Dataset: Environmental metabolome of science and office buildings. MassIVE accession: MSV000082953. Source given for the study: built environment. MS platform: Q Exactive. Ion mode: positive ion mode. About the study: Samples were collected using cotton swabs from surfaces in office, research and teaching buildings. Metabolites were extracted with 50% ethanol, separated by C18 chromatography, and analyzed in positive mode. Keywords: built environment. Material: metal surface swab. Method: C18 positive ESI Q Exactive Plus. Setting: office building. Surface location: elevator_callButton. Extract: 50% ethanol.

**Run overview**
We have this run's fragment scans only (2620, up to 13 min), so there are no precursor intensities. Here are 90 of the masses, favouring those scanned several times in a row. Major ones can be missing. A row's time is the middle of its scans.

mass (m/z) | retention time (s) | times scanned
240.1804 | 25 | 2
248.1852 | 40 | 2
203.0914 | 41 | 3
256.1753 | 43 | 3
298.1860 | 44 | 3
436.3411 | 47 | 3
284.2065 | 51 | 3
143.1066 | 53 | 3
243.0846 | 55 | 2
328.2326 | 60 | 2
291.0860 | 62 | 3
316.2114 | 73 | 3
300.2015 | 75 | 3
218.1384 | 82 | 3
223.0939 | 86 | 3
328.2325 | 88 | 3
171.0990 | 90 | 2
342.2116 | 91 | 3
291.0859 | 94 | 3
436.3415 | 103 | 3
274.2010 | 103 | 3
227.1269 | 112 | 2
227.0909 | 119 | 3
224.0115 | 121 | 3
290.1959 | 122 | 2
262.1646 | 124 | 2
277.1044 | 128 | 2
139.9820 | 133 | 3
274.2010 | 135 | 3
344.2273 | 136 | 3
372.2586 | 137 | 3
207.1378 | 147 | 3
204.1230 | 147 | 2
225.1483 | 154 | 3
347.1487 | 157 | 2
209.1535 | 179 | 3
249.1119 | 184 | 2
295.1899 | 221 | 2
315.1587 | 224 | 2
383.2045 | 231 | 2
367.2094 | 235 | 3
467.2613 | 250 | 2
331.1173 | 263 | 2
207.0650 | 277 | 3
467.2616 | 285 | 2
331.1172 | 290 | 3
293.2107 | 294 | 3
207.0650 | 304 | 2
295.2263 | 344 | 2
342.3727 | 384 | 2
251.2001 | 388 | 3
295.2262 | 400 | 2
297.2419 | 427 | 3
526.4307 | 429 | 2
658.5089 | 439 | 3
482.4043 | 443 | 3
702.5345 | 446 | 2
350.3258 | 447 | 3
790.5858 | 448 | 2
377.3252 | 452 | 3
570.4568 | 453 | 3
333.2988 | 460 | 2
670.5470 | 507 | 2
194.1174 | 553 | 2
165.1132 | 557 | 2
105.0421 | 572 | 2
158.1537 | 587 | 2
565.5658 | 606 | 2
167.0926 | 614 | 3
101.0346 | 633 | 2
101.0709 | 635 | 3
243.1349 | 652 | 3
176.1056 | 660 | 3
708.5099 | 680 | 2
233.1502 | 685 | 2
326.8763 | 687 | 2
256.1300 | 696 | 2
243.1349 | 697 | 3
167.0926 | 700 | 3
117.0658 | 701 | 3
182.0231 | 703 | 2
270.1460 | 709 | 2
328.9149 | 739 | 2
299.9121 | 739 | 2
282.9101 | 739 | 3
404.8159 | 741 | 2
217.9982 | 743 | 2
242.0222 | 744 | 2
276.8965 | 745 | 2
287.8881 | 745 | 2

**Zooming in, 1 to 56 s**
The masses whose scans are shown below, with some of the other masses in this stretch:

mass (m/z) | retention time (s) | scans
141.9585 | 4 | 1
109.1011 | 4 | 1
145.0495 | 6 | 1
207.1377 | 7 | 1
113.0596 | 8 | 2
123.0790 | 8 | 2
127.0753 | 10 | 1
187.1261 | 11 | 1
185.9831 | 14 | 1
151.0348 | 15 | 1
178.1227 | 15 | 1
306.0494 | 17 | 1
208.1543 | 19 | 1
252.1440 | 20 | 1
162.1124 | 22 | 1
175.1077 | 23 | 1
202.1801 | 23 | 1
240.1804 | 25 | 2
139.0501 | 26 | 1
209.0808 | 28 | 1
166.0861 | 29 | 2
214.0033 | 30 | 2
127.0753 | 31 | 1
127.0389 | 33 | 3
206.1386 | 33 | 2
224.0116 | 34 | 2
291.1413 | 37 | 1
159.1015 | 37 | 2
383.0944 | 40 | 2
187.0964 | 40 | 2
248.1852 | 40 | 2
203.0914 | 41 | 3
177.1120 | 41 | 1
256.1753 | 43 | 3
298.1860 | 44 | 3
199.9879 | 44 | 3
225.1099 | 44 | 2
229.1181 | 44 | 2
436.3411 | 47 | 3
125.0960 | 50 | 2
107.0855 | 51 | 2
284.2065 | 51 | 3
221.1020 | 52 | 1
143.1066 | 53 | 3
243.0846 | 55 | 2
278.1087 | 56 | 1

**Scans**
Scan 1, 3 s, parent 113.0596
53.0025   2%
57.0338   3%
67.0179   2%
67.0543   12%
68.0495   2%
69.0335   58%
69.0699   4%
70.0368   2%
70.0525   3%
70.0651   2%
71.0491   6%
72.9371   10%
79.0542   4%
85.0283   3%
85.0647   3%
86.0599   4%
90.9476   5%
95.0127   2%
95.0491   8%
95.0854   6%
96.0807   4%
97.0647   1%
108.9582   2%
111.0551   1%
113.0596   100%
Ion formula C6H9O2+; adduct and structure open.
Fragment ions:
57.0338 C3H5O+ loss of C3H4O
67.0543 C5H7+ loss of CH2O2
69.0335 C4H5O+ loss of C2H4O
69.0699 C5H9+ loss of CO2
71.0491 C4H7O+ loss of C2H2O
85.0283 C4H5O2+ loss of C2H4
85.0647 C5H9O+ loss of CO
95.0491 C6H7O+ loss of H2O
113.0596 C6H9O2+ precursor
Candidates for C6H10O3 [M+H-H2O]+, with the chance of each:
(Hydroxyethyl)methacrylate, C=C(C)C(=O)OCCO (0.14)
something else (0.86)

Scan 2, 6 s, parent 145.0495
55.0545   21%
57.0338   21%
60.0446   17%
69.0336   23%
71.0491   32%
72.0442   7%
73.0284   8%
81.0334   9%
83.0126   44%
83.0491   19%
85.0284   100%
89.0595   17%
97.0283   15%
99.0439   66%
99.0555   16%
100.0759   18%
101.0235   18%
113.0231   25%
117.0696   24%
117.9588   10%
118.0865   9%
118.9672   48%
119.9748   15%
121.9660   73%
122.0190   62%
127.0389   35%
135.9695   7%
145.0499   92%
Ion formula C6H9O4+; adduct and structure open.
Fragment ions:
55.0545 C4H7+ loss of C2H2O4
57.0338 C3H5O+ loss of C3H4O3
69.0336 C4H5O+ loss of C2H4O3
71.0491 C4H7O+ loss of C2H2O3
73.0284 C3H5O2+ loss of C3H4O2
81.0334 C5H5O+ loss of CH2O2 + H2O
83.0126 C4H3O2+ loss of C2H6O2
83.0491 C5H7O+ loss of CH2O3
85.0284 C4H5O2+ loss of C2H4O2
89.0595 C4H9O2+ loss of C2O2
97.0283 C5H5O2+ loss of CH4O2
99.0439 C5H7O2+ loss of CH2O2
101.0235 C4H5O3+ loss of C2H4O
113.0231 C5H5O3+ loss of CH4O
127.0389 C6H7O3+ loss of H2O
145.0499 C6H9O4+ precursor

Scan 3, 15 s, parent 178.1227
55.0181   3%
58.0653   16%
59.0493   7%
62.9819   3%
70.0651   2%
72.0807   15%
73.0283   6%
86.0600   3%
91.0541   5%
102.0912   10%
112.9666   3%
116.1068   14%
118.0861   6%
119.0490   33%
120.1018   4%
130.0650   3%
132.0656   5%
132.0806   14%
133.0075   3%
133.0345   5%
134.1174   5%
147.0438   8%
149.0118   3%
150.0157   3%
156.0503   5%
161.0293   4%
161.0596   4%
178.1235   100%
Ion formula C11H16NO+; adduct and structure open.
Fragment ions:
55.0181 C3H3O+
58.0653 C3H8N+
59.0493 C3H7O+
70.0651 C4H8N+
72.0807 C4H10N+
86.0600 C4H8NO+ loss of C7H8
91.0541 C7H7+ loss of C4H9NO
102.0912 C5H12NO+ loss of C6H4
119.0490 C8H7O+ loss of C3H9N
130.0650 C9H8N+
132.0806 C9H10N+ loss of C2H6O
178.1235 C11H16NO+ precursor

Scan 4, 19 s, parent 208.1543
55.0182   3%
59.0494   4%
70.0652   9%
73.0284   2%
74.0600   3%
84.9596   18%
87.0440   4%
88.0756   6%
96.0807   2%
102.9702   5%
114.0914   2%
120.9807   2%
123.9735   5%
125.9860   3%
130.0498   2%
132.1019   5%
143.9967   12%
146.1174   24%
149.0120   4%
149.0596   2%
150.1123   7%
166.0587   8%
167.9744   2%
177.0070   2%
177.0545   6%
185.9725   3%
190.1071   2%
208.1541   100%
Ion formula probably C9H22NO4+.

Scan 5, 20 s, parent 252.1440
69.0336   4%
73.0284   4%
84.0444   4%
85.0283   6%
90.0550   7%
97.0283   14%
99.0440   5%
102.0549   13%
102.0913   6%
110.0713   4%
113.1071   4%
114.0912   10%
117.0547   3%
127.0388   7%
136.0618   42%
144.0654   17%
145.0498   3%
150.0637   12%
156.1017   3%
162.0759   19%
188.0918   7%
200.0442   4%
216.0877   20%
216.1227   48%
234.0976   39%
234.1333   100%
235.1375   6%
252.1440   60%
Ion C10H22NO6+, likely [M+H]+ of C10H21NO6; structure open.
Fragment ions:
73.0284 C3H5O2+
85.0283 C4H5O2+
90.0550 C3H8NO2+
97.0283 C5H5O2+
99.0440 C5H7O2+
102.0549 C4H8NO2+
102.0913 C5H12NO+
114.0912 C6H12NO+
127.0388 C6H7O3+
162.0759 C6H12NO4+ loss of C4H10O2
188.0918 C8H14NO4+
216.1227 C10H18NO4+ loss of 2 H2O
234.1333 C10H20NO5+ loss of H2O
252.1440 C10H22NO6+ precursor
Candidates for C10H21NO6 [M+H]+, with the chance of each:
N-butyl-2,3,4,5,6-pentahydroxyhexanamide, CCCCNC(=O)C(O)C(O)C(O)C(O)CO (0.34)
N-butan-2-yl-2,3,4,5,6-pentahydroxyhexanamide, CCC(C)NC(=O)C(O)C(O)C(O)C(O)CO (0.03)
something else (0.63)

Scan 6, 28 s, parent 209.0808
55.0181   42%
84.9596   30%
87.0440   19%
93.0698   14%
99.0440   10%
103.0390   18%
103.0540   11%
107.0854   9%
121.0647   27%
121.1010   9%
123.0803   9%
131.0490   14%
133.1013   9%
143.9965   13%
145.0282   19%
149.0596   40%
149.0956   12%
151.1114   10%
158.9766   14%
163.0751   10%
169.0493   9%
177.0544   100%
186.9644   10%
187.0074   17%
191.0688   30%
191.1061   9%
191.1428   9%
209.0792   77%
Ion formula C11H13O4+; adduct and structure open.
Fragment ions:
55.0181 C3H3O+
87.0440 C4H7O2+
93.0698 C7H9+
99.0440 C5H7O2+
103.0390 C4H7O3+
103.0540 C8H7+
107.0854 C8H11+
121.0647 C8H9O+ loss of C3H4O3
121.1010 C9H13+ loss of C2O4
123.0803 C8H11O+ loss of C3H2O3
131.0490 C9H7O+ loss of C2H6O3
145.0282 C9H5O2+
149.0596 C9H9O2+ loss of C2H4O2
163.0751 C10H11O2+ loss of CH2O2
169.0493 C8H9O4+ loss of C3H4
177.0544 C10H9O3+ loss of CH4O
209.0792 C11H13O4+ precursor

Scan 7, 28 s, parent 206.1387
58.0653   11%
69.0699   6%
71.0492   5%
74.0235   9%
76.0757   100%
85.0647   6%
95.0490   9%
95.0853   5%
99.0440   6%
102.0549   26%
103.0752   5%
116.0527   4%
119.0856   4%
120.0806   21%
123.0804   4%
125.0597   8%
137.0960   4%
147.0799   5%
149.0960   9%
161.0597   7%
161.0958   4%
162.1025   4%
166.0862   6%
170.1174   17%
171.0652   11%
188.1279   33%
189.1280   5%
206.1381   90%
Formula C9H19NO4, ion [M+H]+. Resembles Dexpanthenol (CC(C)(CO)C(O)C(=O)NCCCO) but not peak for peak; possibly an isomer.
Fragment ions:
58.0653 C3H8N+
69.0699 C5H9+
74.0235 C2H4NO2+
76.0757 C3H10NO+
85.0647 C5H9O+
95.0490 C6H7O+
102.0549 C4H8NO2+
103.0752 C5H11O2+
170.1174 C9H16NO2+ loss of 2 H2O
188.1279 C9H18NO3+ loss of H2O
206.1381 C9H20NO4+ precursor

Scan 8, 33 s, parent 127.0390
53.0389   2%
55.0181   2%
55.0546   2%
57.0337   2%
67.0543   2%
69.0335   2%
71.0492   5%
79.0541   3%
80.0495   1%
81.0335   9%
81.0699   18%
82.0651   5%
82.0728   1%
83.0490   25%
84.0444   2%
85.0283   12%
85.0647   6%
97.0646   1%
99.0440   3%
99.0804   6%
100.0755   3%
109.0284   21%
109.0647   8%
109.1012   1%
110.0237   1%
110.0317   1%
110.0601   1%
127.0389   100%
Ion formula C6H7O3+; adduct and structure open.
Fragment ions:
53.0389 C4H5+ loss of C2H2O3
55.0181 C3H3O+ loss of C3H4O2
55.0546 C4H7+ loss of C2O3
57.0337 C3H5O+ loss of C3H2O2
69.0335 C4H5O+ loss of C2H2O2
71.0492 C4H7O+ loss of C2O2
81.0335 C5H5O+ loss of CH2O2
83.0490 C5H7O+ loss of CO2
85.0283 C4H5O2+ loss of C2H2O
99.0440 C5H7O2+ loss of CO
109.0284 C6H5O2+ loss of H2O
127.0389 C6H7O3+ precursor

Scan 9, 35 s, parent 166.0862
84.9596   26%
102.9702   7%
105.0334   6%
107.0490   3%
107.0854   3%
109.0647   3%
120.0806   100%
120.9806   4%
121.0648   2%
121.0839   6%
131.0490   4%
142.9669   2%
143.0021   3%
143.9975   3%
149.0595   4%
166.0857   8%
Ion formula C9H12NO2+; adduct and structure open.
Fragment ions:
105.0334 C7H5O+ loss of C2H7NO
120.0806 C8H10N+ loss of CH2O2
149.0595 C9H9O2+ loss of NH3
166.0857 C9H12NO2+ precursor

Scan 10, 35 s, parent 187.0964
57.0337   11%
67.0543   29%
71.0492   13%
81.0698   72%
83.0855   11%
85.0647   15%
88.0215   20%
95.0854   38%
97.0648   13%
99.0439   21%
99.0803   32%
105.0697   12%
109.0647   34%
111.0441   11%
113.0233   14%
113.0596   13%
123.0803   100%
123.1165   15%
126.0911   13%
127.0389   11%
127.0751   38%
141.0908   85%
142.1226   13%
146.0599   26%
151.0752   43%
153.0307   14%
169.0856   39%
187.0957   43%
Ion C9H15O4+, likely [M+H]+ of C9H14O4; structure open.
Fragment ions:
57.0337 C3H5O+
67.0543 C5H7+
71.0492 C4H7O+
81.0698 C6H9+
83.0855 C6H11+
85.0647 C5H9O+
95.0854 C7H11+ loss of C2H4O4
97.0648 C6H9O+ loss of C3H6O3
99.0439 C5H7O2+ loss of C4H8O2
99.0803 C6H11O+ loss of C3H4O3
105.0697 C8H9+
109.0647 C7H9O+ loss of C2H6O3
111.0441 C6H7O2+ loss of C3H8O2
113.0233 C5H5O3+ loss of C4H10O
113.0596 C6H9O2+ loss of C3H6O2
123.0803 C8H11O+ loss of CH2O2 + H2O
127.0389 C6H7O3+ loss of C3H8O
127.0751 C7H11O2+ loss of C2H4O2
141.0908 C8H13O2+ loss of CH2O2
151.0752 C9H11O2+ loss of 2 H2O
169.0856 C9H13O3+ loss of H2O
187.0957 C9H15O4+ precursor

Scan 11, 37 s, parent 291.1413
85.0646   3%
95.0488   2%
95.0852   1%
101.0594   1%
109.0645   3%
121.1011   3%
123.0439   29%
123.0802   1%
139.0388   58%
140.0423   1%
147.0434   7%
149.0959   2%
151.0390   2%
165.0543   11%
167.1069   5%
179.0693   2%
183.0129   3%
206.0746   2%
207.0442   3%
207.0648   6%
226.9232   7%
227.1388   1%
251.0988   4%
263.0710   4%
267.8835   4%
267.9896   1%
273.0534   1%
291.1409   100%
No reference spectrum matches. No formula scored well. By mass alone: 167.1069 C10H15O2+, 123.0439 C7H7O2+.

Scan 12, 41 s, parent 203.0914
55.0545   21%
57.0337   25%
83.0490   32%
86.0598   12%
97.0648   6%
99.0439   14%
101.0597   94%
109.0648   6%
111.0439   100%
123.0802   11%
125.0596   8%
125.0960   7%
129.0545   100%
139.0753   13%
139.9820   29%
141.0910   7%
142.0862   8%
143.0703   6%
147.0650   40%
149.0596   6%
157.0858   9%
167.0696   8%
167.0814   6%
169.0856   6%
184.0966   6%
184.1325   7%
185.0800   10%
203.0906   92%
Ion formula C9H15O5+; adduct and structure open.
Fragment ions:
55.0545 C4H7+
57.0337 C3H5O+
83.0490 C5H7O+
97.0648 C6H9O+
99.0439 C5H7O2+
101.0597 C5H9O2+
109.0648 C7H9O+ loss of C2H6O4
111.0439 C6H7O2+ loss of C3H8O3
123.0802 C8H11O+ loss of CH4O4
125.0596 C7H9O2+ loss of C2H6O3
125.0960 C8H13O+ loss of CH2O4
129.0545 C6H9O3+ loss of C3H6O2
139.0753 C8H11O2+ loss of CH2O2 + H2O
141.0910 C8H13O2+ loss of CH2O3
143.0703 C7H11O3+ loss of C2H4O2
147.0650 C6H11O4+ loss of C3H4O
149.0596 C9H9O2+ loss of 3 H2O
157.0858 C8H13O3+ loss of CH2O2
167.0696 C9H11O3+ loss of 2 H2O
185.0800 C9H13O4+ loss of H2O
203.0906 C9H15O5+ precursor
Candidates, with the chance of each:
6-(2,3-dihydroxypropoxy)-6-oxohexanoic acid, O=C(O)CCCCC(=O)OCC(O)CO as [M+H-H2O]+ (0.09)
6-(oxiran-2-ylmethoxy)-6-oxohexanoic acid, O=C(O)CCCCC(=O)OCC1CO1 as [M+H]+ (0.03)
O=C1CCCCC(=O)OCC(O)CO1 as [M+H]+ (in silico) (0.03)
something else (0.85)

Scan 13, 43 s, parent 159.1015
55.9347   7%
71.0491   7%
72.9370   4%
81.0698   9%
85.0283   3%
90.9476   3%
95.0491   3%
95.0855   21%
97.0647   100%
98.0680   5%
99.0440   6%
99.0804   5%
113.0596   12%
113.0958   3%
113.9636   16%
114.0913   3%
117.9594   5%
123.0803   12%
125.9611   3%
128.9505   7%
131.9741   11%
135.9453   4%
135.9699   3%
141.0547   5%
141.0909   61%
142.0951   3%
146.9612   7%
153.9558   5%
Ion C8H15O3+, likely [M+H]+ of C8H14O3; structure open.
Fragment ions:
71.0491 C4H7O+ loss of C4H8O2
81.0698 C6H9+ loss of C2H6O3
95.0855 C7H11+ loss of CH2O2 + H2O
97.0647 C6H9O+ loss of C2H6O2
99.0440 C5H7O2+ loss of C3H8O
99.0804 C6H11O+ loss of C2H4O2
113.0596 C6H9O2+ loss of C2H6O
123.0803 C8H11O+ loss of 2 H2O
141.0909 C8H13O2+ loss of H2O

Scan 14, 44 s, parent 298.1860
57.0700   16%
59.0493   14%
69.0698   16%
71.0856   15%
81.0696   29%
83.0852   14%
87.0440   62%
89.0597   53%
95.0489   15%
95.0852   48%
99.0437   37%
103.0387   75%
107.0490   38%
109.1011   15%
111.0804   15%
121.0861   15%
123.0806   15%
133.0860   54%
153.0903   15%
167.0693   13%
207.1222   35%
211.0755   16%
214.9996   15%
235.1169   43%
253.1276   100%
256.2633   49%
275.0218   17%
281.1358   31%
Ion C12H28NO7+, likely [M+NH4]+ of C12H24O7; structure open.
Fragment ions:
57.0700 C4H9+
59.0493 C3H7O+
69.0698 C5H9+
71.0856 C5H11+
81.0696 C6H9+
83.0852 C6H11+
87.0440 C4H7O2+
89.0597 C4H9O2+
95.0489 C6H7O+
95.0852 C7H11+
99.0437 C5H7O2+
103.0387 C4H7O3+
107.0490 C7H7O+
109.1011 C8H13+
111.0804 C7H11O+
121.0861 C5H13O3+
123.0806 C8H11O+
133.0860 C6H13O3+
153.0903 C9H13O2+
167.0693 C9H11O3+
207.1222 C9H19O5+ loss of C3H9NO2
235.1169 C10H19O6+
253.1276 C10H21O7+ loss of C2H7N

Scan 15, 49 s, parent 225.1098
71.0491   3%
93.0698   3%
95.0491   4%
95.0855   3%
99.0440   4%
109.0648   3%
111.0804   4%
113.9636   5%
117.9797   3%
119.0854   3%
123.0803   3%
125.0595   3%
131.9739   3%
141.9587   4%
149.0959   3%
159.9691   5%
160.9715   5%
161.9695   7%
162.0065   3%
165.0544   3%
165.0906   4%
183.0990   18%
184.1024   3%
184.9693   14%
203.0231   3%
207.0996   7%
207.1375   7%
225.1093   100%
Ion formula probably C10H18NaO4+. A better scan would help confirm this.
Fragment ions:
71.0491 C4H7O+
93.0698 C7H9+
95.0491 C6H7O+
95.0855 C7H11+
99.0440 C5H7O2+
109.0648 C7H9O+
111.0804 C7H11O+
119.0854 C9H11+
123.0803 C8H11O+
125.0595 C7H9O2+
149.0959 C10H13O+
165.0906 C10H13O2+
183.0990 C8H16NaO3+ loss of C2H2O
207.0996 C10H16NaO3+ loss of H2O
225.1093 C10H18NaO4+ precursor

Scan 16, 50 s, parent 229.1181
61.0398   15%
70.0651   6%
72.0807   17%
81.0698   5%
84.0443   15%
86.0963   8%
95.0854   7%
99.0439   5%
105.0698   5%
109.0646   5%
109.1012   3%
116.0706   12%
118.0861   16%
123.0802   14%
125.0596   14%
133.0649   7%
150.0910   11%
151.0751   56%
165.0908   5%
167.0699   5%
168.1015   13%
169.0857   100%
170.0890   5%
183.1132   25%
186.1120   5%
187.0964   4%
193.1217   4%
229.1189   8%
[M+H]+ of C10H16N2O4; a weak lead is Pyroglutamylvaline, CC(C)C(NC(=O)C1CCC(=O)N1)C(=O)O or something close to it.
Fragment ions:
70.0651 C4H8N+
72.0807 C4H10N+
81.0698 C6H9+
84.0443 C4H6NO+
86.0963 C5H12N+
95.0854 C7H11+
99.0439 C5H7O2+
105.0698 C8H9+
109.0646 C7H9O+
116.0706 C5H10NO2+
118.0861 C5H12NO2+
123.0802 C8H11O+
125.0596 C7H9O2+
133.0649 C9H9O+
150.0910 C9H12NO+ loss of CH5NO3
151.0751 C9H11O2+ loss of CH6N2O2
167.0699 C9H11O3+ loss of CH6N2O
168.1015 C9H14NO2+ loss of CH3NO2
169.0857 C9H13O3+ loss of CH4N2O
183.1132 C9H15N2O2+ loss of CH2O2
186.1120 C9H16NO3+ loss of HNCO
229.1189 C10H17N2O4+ precursor

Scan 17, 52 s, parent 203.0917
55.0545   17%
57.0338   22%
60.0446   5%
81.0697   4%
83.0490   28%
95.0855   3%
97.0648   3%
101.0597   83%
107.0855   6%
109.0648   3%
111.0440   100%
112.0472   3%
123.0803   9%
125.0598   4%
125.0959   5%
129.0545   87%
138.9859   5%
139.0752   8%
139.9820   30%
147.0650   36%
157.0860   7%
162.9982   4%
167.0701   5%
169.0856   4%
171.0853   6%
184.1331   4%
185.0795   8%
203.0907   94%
Ion formula C9H15O5+; adduct and structure open.
Fragment ions:
55.0545 C4H7+
57.0338 C3H5O+
83.0490 C5H7O+
101.0597 C5H9O2+
107.0855 C8H11+ loss of CH4O5
111.0440 C6H7O2+ loss of C3H8O3
123.0803 C8H11O+ loss of CH4O4
125.0598 C7H9O2+ loss of C2H6O3
125.0959 C8H13O+ loss of CH2O4
129.0545 C6H9O3+ loss of C3H6O2
139.0752 C8H11O2+ loss of CH2O2 + H2O
147.0650 C6H11O4+ loss of C3H4O
157.0860 C8H13O3+ loss of CH2O2
167.0701 C9H11O3+ loss of 2 H2O
203.0907 C9H15O5+ precursor
Candidates, with the chance of each:
6-(2,3-dihydroxypropoxy)-6-oxohexanoic acid, O=C(O)CCCCC(=O)OCC(O)CO as [M+H-H2O]+ (0.09)
6-(oxiran-2-ylmethoxy)-6-oxohexanoic acid, O=C(O)CCCCC(=O)OCC1CO1 as [M+H]+ (0.03)
O=C1CCCCC(=O)OCC(O)CO1 as [M+H]+ (in silico) (0.03)
something else (0.85)

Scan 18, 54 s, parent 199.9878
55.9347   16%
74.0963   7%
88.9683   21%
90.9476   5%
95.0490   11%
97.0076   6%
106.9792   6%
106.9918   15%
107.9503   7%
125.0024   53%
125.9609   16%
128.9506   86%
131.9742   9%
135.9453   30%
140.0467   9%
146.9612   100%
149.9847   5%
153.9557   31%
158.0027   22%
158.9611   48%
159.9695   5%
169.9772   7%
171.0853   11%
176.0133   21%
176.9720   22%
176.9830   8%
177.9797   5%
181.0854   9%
Reads as iron adduct ion (FeC5H8N2O3+).

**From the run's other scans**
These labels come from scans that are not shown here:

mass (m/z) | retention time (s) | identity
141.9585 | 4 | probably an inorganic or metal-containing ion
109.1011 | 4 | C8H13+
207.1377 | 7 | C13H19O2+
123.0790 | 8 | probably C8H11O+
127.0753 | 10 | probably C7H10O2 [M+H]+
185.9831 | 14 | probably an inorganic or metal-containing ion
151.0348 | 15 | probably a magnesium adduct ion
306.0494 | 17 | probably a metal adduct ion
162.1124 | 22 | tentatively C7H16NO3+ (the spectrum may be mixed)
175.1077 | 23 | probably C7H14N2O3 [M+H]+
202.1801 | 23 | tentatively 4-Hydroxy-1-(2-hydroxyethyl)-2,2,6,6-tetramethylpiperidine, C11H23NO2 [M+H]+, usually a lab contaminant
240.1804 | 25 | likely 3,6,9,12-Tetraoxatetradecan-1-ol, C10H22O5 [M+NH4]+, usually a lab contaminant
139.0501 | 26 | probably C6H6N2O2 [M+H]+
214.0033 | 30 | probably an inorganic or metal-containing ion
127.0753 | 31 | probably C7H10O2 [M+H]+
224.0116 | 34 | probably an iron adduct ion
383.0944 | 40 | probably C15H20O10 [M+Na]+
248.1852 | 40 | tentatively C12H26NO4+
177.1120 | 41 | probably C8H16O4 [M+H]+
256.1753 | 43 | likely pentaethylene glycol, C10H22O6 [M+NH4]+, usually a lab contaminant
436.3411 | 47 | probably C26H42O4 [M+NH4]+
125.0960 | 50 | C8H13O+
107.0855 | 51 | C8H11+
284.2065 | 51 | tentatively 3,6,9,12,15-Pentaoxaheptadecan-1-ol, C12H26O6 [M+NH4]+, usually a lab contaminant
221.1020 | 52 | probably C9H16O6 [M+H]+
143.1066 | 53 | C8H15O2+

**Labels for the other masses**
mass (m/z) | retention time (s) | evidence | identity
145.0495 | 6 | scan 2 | C6H9O4+
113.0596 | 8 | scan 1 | C6H9O2+
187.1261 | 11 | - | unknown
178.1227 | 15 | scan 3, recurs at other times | C11H16NO+ (perhaps background, or a peak's tail)
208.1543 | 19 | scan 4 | tentatively C9H22NO4+
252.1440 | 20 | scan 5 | probably C10H21NO6 [M+H]+
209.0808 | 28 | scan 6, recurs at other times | C11H13O4+ (perhaps background, or a peak's tail)
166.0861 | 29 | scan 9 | C9H12NO2+
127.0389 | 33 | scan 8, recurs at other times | C6H7O3+ (perhaps background, or a peak's tail)
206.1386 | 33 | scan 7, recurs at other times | tentatively Dexpanthenol or an isomer, C9H19NO4 [M+H]+ (perhaps background, or a peak's tail)
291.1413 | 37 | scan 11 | unknown
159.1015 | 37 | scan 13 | probably C8H14O3 [M+H]+
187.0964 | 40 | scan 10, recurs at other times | probably C9H14O4 [M+H]+ (perhaps background, or a peak's tail)
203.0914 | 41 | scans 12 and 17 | C9H15O5+
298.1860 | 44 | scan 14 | probably C12H24O7 [M+NH4]+
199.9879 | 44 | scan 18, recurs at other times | probably an iron adduct ion (perhaps background, or a peak's tail)
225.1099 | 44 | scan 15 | tentatively C10H18NaO4+
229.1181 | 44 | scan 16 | tentatively Pyroglutamylvaline or an isomer, C10H16N2O4 [M+H]+
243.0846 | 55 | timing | probably [M+Na]+ of the molecule that gives 221.1020 (C9H16O6)
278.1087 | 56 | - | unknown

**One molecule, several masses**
- At 52 s, 2 masses probably come from one molecule, C9H16O6: 221.1020 [M+H]+ and 243.0846 [M+Na]+.